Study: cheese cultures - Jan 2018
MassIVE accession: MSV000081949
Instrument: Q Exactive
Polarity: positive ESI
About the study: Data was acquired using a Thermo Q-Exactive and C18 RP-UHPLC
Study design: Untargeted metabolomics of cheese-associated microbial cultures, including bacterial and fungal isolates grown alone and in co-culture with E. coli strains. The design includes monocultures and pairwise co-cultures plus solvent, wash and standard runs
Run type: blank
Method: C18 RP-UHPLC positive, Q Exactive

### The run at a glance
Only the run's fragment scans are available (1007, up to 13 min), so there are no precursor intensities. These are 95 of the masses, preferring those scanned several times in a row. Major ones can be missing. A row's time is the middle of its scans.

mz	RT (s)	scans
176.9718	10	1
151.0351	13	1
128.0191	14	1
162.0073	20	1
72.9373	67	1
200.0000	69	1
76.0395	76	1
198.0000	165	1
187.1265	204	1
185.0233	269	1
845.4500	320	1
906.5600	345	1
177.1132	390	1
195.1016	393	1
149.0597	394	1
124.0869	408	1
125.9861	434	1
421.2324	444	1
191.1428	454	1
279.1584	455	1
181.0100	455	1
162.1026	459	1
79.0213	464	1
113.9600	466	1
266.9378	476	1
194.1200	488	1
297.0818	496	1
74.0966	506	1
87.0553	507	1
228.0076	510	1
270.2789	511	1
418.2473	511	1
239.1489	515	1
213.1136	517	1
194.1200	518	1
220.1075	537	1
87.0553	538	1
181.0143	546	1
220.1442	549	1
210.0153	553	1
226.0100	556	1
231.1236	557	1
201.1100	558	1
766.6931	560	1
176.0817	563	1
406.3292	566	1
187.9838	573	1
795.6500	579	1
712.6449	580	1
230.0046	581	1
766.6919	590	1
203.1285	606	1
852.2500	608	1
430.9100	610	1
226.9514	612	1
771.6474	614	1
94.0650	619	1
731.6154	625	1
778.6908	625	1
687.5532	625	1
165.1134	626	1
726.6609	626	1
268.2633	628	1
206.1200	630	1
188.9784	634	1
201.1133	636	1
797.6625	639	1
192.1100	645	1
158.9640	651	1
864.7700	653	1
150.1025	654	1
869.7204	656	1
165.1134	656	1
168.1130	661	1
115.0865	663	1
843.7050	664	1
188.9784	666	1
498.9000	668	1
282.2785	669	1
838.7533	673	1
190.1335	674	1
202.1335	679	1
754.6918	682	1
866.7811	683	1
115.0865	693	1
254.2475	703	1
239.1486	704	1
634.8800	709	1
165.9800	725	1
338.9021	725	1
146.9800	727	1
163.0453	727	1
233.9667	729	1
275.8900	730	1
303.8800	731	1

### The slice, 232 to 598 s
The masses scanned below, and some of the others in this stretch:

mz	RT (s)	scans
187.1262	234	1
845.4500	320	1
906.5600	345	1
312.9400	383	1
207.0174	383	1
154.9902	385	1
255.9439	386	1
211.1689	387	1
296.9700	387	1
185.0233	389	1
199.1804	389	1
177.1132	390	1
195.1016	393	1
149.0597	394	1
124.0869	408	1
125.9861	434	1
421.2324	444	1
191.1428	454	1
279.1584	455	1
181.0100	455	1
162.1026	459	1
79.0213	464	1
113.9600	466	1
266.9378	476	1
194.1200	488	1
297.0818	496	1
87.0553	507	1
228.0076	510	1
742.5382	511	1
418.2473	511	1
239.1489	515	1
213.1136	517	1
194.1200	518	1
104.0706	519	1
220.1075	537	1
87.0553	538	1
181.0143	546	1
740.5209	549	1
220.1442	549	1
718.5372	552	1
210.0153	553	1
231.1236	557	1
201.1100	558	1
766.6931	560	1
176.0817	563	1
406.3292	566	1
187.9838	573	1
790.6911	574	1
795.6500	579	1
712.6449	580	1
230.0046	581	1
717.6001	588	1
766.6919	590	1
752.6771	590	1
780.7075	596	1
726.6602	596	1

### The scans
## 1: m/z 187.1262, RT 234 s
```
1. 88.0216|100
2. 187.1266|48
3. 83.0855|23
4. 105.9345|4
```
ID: Ion C9H19N2S+, likely [M+H]+ of C9H18N2S; structure open.
Fragment ions:
  187.1266 C9H19N2S+ precursor
  88.0216 C3H6NS+ (C6H13N lost)
  83.0855 C6H11+
Possible structures for C9H18N2S [M+H]+ (probability):
  0.05 CSCC(N)=NC1CCCCC1 (in silico)
  0.05 3-butyl-2,3,6,7-tetrahydro-1,4-thiazepin-5-amine, CCCCC1CSCCC(N)=N1
  0.04 3-(2-methylpropyl)-2,3,6,7-tetrahydro-1,4-thiazepin-5-amine, CC(C)CC1CSCCC(N)=N1
  0.86 none of these

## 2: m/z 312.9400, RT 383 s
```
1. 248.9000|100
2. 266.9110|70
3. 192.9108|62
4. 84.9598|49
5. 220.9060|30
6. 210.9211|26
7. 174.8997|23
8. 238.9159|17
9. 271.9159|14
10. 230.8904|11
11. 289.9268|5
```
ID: Reads as inorganic or metal-containing ion.

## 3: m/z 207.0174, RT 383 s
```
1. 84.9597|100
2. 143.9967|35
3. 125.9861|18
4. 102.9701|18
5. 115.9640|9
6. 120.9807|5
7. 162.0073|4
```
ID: Reads as inorganic or metal-containing ion.

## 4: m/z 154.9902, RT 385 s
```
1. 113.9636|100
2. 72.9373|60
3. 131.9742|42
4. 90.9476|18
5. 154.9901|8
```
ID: Reads as inorganic or metal-containing ion.

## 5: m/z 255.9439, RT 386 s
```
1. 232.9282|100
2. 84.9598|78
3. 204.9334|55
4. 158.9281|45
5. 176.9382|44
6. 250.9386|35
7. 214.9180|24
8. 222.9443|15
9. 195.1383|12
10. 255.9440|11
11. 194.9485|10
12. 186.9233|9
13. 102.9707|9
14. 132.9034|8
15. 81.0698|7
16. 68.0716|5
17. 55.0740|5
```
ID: Reads as inorganic or metal-containing ion.

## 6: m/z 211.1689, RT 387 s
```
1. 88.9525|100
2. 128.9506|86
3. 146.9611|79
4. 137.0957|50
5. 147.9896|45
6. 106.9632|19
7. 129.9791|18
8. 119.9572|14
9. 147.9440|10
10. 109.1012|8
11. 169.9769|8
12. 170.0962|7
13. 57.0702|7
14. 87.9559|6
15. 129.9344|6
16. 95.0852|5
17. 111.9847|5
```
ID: Tentative composition C13H23O2+. Some main peaks are unassigned, so the spectrum may be mixed.

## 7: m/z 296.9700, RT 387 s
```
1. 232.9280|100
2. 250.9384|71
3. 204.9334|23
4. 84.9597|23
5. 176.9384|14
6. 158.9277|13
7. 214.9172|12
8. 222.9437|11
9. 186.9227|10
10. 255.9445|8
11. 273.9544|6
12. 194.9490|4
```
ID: Reads as inorganic or metal-containing ion.

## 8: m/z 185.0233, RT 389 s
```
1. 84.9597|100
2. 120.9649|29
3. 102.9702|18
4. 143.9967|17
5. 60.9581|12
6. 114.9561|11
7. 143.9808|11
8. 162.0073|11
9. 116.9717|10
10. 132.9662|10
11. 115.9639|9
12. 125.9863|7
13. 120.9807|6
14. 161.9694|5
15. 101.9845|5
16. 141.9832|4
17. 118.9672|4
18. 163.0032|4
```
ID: Reads as inorganic or metal-containing ion.

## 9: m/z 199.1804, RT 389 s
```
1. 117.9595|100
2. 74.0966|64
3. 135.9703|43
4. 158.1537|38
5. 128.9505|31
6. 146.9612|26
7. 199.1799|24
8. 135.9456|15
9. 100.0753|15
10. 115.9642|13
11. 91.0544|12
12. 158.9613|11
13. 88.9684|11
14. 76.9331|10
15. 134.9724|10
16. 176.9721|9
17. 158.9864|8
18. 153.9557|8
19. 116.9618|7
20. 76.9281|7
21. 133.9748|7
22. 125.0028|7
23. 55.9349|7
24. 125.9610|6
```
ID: Tentative composition C11H23N2O+. Some main peaks are unassigned, so the spectrum may be mixed.

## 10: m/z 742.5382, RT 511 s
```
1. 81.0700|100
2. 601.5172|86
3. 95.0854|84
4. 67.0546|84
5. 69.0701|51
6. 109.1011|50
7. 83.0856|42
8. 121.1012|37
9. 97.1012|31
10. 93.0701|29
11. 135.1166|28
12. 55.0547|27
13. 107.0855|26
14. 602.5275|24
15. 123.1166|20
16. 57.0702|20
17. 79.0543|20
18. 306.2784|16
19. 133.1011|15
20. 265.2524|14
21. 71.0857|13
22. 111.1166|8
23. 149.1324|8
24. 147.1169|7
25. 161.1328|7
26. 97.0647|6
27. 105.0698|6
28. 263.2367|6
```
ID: Lipid: PE 36:3 (C41H76NO8P, [M+H]+).
Fragment ions:
  602.5275 C35H73NO4P+
  601.5172 C39H69O4+
  306.2784 C20H36NO+
  265.2524 C18H33O+
  263.2367 C18H31O+
  161.1328 C12H17+
  149.1324 C11H17+
  147.1169 C11H15+
  135.1166 C10H15+
  133.1011 C10H13+
  123.1166 C9H15+
  121.1012 C9H13+
  111.1166 C8H15+
  109.1011 C8H13+
  107.0855 C8H11+
  105.0698 C8H9+
  97.1012 C7H13+
  97.0647 C6H9O+
  95.0854 C7H11+
  93.0701 C7H9+
  83.0856 C6H11+
  81.0700 C6H9+
  79.0543 C6H7+
  71.0857 C5H11+
  69.0701 C5H9+
  67.0546 C5H7+
  57.0702 C4H9+
  55.0547 C4H7+

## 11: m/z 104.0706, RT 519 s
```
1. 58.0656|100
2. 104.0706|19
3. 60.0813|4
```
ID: Ion C4H10NO2+, likely [M+H]+ of C4H9NO2; structure open.
Fragment ions:
  104.0706 C4H10NO2+ precursor
  60.0813 C3H10N+ (CO2 lost)
  58.0656 C3H8N+ (CH2O2 lost)

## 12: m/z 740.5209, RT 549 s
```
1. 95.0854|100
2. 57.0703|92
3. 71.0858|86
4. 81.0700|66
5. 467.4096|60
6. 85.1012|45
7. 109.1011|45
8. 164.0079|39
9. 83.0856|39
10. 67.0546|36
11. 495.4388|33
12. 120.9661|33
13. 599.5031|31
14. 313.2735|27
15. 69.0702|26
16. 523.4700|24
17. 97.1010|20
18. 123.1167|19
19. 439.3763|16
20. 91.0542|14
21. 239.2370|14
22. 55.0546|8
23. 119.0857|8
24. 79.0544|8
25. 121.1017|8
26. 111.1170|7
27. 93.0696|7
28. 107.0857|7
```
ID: A weak lead: PE 34:1, C39H76NO8P, [M+Na]+.
Fragment ions:
  467.4096 C29H55O4+
  313.2735 C19H37O3+
  239.2370 C16H31O+
  164.0079 C2H8NNaO4P+
  123.1167 C9H15+
  121.1017 C9H13+
  119.0857 C9H11+
  111.1170 C8H15+
  109.1011 C8H13+
  107.0857 C8H11+
  97.1010 C7H13+
  95.0854 C7H11+
  93.0696 C7H9+
  91.0542 C7H7+
  85.1012 C6H13+
  83.0856 C6H11+
  81.0700 C6H9+
  79.0544 C6H7+
  71.0858 C5H11+
  69.0702 C5H9+
  67.0546 C5H7+
  57.0703 C4H9+
  55.0546 C4H7+

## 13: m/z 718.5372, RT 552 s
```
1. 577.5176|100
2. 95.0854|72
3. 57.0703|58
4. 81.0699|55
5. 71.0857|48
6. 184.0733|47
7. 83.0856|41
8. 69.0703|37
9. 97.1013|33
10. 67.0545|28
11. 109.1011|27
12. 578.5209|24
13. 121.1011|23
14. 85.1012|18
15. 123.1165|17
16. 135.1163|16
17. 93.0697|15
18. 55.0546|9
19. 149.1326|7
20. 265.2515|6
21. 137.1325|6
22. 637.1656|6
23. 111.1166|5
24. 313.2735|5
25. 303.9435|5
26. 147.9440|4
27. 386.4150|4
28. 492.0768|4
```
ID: Comes out with scan 12, and the two masses fit one molecule, C39H76NO8P, as [M+Na]+ there and [M+H]+ here. That would make the ion C39H77NO8P+.
Fragment ions:
  577.5176 C37H69O4+
  313.2735 C19H37O3+
  265.2515 C18H33O+
  184.0733 C5H15NO4P+
  149.1326 C11H17+
  137.1325 C10H17+
  135.1163 C10H15+
  123.1165 C9H15+
  121.1011 C9H13+
  111.1166 C8H15+
  109.1011 C8H13+
  97.1013 C7H13+
  95.0854 C7H11+
  93.0697 C7H9+
  85.1012 C6H13+
  83.0856 C6H11+
  81.0699 C6H9+
  71.0857 C5H11+
  69.0703 C5H9+
  67.0545 C5H7+
  57.0703 C4H9+
  55.0546 C4H7+

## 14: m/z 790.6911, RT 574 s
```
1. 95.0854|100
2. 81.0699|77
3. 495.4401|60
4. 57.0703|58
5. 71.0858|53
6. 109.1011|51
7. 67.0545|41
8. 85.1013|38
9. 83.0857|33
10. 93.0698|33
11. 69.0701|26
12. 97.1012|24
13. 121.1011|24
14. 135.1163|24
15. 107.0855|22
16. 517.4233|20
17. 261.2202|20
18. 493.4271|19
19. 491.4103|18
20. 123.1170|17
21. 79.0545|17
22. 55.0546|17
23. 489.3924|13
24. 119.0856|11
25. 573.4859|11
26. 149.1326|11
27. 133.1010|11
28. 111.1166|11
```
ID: Level 3: TG 46:3 | C49H88O6 | [M+NH4]+.
Fragment ions:
  573.4859 C37H65O4+
  517.4233 C33H57O4+
  495.4401 C31H59O4+
  493.4271 C31H57O4+
  491.4103 C31H55O4+
  489.3924 C31H53O4+
  261.2202 C18H29O+
  149.1326 C11H17+
  135.1163 C10H15+
  133.1010 C10H13+
  123.1170 C9H15+
  121.1011 C9H13+
  119.0856 C9H11+
  111.1166 C8H15+
  109.1011 C8H13+
  107.0855 C8H11+
  97.1012 C7H13+
  95.0854 C7H11+
  93.0698 C7H9+
  85.1013 C6H13+
  83.0857 C6H11+
  81.0699 C6H9+
  79.0545 C6H7+
  71.0858 C5H11+
  69.0701 C5H9+
  67.0545 C5H7+
  57.0703 C4H9+
  55.0546 C4H7+

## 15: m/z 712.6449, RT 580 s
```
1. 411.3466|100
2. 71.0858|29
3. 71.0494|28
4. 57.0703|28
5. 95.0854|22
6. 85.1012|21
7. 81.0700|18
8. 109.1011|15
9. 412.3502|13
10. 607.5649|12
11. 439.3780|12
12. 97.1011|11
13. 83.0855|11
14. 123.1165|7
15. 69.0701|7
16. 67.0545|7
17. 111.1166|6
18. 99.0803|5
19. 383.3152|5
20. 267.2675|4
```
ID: Ion C43H86NO6+, likely [M+NH4]+ of C43H82O6; structure open. Likely class: Glycerolipids.
Fragment ions:
  607.5649 C39H75O4+
  439.3780 C27H51O4+
  411.3466 C25H47O4+
  383.3152 C23H43O4+
  267.2675 C18H35O+
  123.1165 C9H15+
  111.1166 C8H15+
  109.1011 C8H13+
  99.0803 C6H11O+
  97.1011 C7H13+
  95.0854 C7H11+
  85.1012 C6H13+
  83.0855 C6H11+
  81.0700 C6H9+
  71.0858 C5H11+
  71.0494 C4H7O+
  69.0701 C5H9+
  67.0545 C5H7+
  57.0703 C4H9+

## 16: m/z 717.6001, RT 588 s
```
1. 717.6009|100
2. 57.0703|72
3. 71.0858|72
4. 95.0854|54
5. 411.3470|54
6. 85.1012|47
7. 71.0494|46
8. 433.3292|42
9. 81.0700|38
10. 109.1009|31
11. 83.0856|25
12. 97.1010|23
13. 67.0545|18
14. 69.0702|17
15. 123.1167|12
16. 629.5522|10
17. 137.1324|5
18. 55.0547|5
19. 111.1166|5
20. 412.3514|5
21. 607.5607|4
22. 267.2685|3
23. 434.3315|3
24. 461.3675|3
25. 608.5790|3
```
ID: Ion C43H82NaO6+, likely [M+Na]+ of C43H82O6; structure open.
Fragment ions:
  717.6009 C43H82NaO6+ precursor
  629.5522 C41H73O4+
  607.5607 C37H76NaO4+
  433.3292 C25H46NaO4+
  411.3470 C25H47O4+
  267.2685 C18H35O+
  137.1324 C10H17+
  123.1167 C9H15+
  111.1166 C8H15+
  109.1009 C8H13+
  97.1010 C7H13+
  95.0854 C7H11+
  85.1012 C6H13+
  83.0856 C6H11+
  81.0700 C6H9+
  71.0858 C5H11+
  71.0494 C4H7O+
  69.0702 C5H9+
  67.0545 C5H7+
  57.0703 C4H9+
  55.0547 C4H7+

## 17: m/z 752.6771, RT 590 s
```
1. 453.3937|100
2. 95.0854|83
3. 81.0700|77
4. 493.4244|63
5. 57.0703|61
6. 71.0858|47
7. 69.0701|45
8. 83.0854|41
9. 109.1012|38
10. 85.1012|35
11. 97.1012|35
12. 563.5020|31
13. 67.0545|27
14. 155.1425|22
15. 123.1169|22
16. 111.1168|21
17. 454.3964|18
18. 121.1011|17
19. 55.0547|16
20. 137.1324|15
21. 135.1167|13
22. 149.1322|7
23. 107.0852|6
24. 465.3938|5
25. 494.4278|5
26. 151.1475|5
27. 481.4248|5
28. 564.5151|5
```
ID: triacylglycerol; TG 43:1; C46H86O6; [M+NH4]+. Sum composition; the individual chains are not resolved.
Fragment ions:
  563.5020 C36H67O4+
  493.4244 C31H57O4+
  481.4248 C30H57O4+
  465.3938 C29H53O4+
  453.3937 C28H53O4+
  155.1425 C10H19O+
  151.1475 C11H19+
  149.1322 C11H17+
  137.1324 C10H17+
  135.1167 C10H15+
  123.1169 C9H15+
  121.1011 C9H13+
  111.1168 C8H15+
  109.1012 C8H13+
  107.0852 C8H11+
  97.1012 C7H13+
  95.0854 C7H11+
  85.1012 C6H13+
  83.0854 C6H11+
  81.0700 C6H9+
  71.0858 C5H11+
  69.0701 C5H9+
  67.0545 C5H7+
  57.0703 C4H9+
  55.0547 C4H7+

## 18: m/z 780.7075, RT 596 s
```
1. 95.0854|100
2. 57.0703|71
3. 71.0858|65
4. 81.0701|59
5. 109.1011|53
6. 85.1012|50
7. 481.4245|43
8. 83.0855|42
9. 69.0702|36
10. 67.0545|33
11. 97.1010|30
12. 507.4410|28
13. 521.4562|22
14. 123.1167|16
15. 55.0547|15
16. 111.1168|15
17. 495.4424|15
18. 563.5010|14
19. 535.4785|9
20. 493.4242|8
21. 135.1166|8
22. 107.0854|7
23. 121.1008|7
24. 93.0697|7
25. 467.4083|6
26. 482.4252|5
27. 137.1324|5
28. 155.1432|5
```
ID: Lipid: TG 45:1 (C48H90O6, [M+NH4]+).
Fragment ions:
  563.5010 C36H67O4+
  521.4562 C33H61O4+
  507.4410 C32H59O4+
  495.4424 C31H59O4+
  493.4242 C31H57O4+
  481.4245 C30H57O4+
  467.4083 C29H55O4+
  155.1432 C10H19O+
  137.1324 C10H17+
  135.1166 C10H15+
  123.1167 C9H15+
  121.1008 C9H13+
  111.1168 C8H15+
  109.1011 C8H13+
  107.0854 C8H11+
  97.1010 C7H13+
  95.0854 C7H11+
  93.0697 C7H9+
  85.1012 C6H13+
  83.0855 C6H11+
  81.0701 C6H9+
  71.0858 C5H11+
  69.0702 C5H9+
  67.0545 C5H7+
  57.0703 C4H9+
  55.0547 C4H7+

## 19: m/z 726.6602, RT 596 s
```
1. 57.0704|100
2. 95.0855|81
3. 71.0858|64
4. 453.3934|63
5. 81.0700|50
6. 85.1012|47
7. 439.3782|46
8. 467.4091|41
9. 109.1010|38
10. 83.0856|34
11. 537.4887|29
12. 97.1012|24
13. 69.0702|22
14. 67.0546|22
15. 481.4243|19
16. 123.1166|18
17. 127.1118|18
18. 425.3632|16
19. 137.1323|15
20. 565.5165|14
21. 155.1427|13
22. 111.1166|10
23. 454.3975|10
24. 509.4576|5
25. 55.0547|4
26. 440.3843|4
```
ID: Level 3: TG 41:0 | C44H84O6 | [M+NH4]+.
Fragment ions:
  565.5165 C36H69O4+
  537.4887 C34H65O4+
  509.4576 C32H61O4+
  481.4243 C30H57O4+
  467.4091 C29H55O4+
  453.3934 C28H53O4+
  439.3782 C27H51O4+
  425.3632 C26H49O4+
  155.1427 C10H19O+
  137.1323 C10H17+
  127.1118 C8H15O+
  123.1166 C9H15+
  111.1166 C8H15+
  109.1010 C8H13+
  97.1012 C7H13+
  95.0855 C7H11+
  85.1012 C6H13+
  83.0856 C6H11+
  81.0700 C6H9+
  71.0858 C5H11+
  69.0702 C5H9+
  67.0546 C5H7+
  57.0704 C4H9+
  55.0547 C4H7+

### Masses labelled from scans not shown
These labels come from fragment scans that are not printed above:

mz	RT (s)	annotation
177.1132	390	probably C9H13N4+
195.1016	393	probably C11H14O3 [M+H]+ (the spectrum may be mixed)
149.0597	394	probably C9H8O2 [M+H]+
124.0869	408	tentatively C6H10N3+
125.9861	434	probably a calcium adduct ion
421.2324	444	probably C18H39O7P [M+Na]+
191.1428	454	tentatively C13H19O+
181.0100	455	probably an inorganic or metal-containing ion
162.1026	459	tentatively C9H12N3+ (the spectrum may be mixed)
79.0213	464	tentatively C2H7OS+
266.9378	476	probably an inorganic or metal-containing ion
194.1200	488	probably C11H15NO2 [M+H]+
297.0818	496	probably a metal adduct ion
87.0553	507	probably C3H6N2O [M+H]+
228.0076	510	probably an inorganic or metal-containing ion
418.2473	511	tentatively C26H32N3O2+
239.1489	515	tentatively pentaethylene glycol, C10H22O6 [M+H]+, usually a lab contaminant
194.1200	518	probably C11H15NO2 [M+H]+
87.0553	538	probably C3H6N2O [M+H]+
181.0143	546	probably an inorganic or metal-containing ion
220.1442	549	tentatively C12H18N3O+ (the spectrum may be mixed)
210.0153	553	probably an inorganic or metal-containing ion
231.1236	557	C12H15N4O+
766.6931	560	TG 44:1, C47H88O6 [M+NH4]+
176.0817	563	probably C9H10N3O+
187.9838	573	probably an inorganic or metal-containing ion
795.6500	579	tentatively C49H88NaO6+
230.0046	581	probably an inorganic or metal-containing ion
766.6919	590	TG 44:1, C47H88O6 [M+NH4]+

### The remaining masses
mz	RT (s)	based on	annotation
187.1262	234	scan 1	probably C9H18N2S [M+H]+
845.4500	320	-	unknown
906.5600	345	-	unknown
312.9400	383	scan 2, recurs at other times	probably an inorganic or metal-containing ion (perhaps background, or a peak's tail)
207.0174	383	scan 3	probably an inorganic or metal-containing ion
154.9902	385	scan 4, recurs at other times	probably an inorganic or metal-containing ion (perhaps background, or a peak's tail)
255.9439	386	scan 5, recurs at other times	probably an inorganic or metal-containing ion (perhaps background, or a peak's tail)
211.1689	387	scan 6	tentatively C13H23O2+ (the spectrum may be mixed)
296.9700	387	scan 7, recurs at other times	probably an inorganic or metal-containing ion (perhaps background, or a peak's tail)
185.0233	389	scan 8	probably an inorganic or metal-containing ion
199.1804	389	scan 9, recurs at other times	tentatively C11H23N2O+ (the spectrum may be mixed) (perhaps background, or a peak's tail)
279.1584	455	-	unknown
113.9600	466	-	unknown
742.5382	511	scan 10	PE 36:3, C41H76NO8P [M+H]+
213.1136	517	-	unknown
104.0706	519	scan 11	probably C4H9NO2 [M+H]+
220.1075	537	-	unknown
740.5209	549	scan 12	tentatively PE 34:1, C39H76NO8P [M+Na]+
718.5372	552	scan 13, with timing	probably [M+H]+ of the molecule that gives 740.5209 (tentatively PE 34:1)
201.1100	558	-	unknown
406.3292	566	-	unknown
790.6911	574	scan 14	TG 46:3, C49H88O6 [M+NH4]+
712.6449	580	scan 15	probably C43H82O6 [M+NH4]+
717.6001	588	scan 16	probably C43H82O6 [M+Na]+
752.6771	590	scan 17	TG 43:1, C46H86O6 [M+NH4]+
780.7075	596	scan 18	TG 45:1, C48H90O6 [M+NH4]+
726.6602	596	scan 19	TG 41:0, C44H84O6 [M+NH4]+

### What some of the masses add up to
- At 549 s, 2 masses probably come from one molecule, tentatively PE 34:1 (C39H76NO8P): 740.5209 [M+Na]+ and 718.5372 [M+H]+.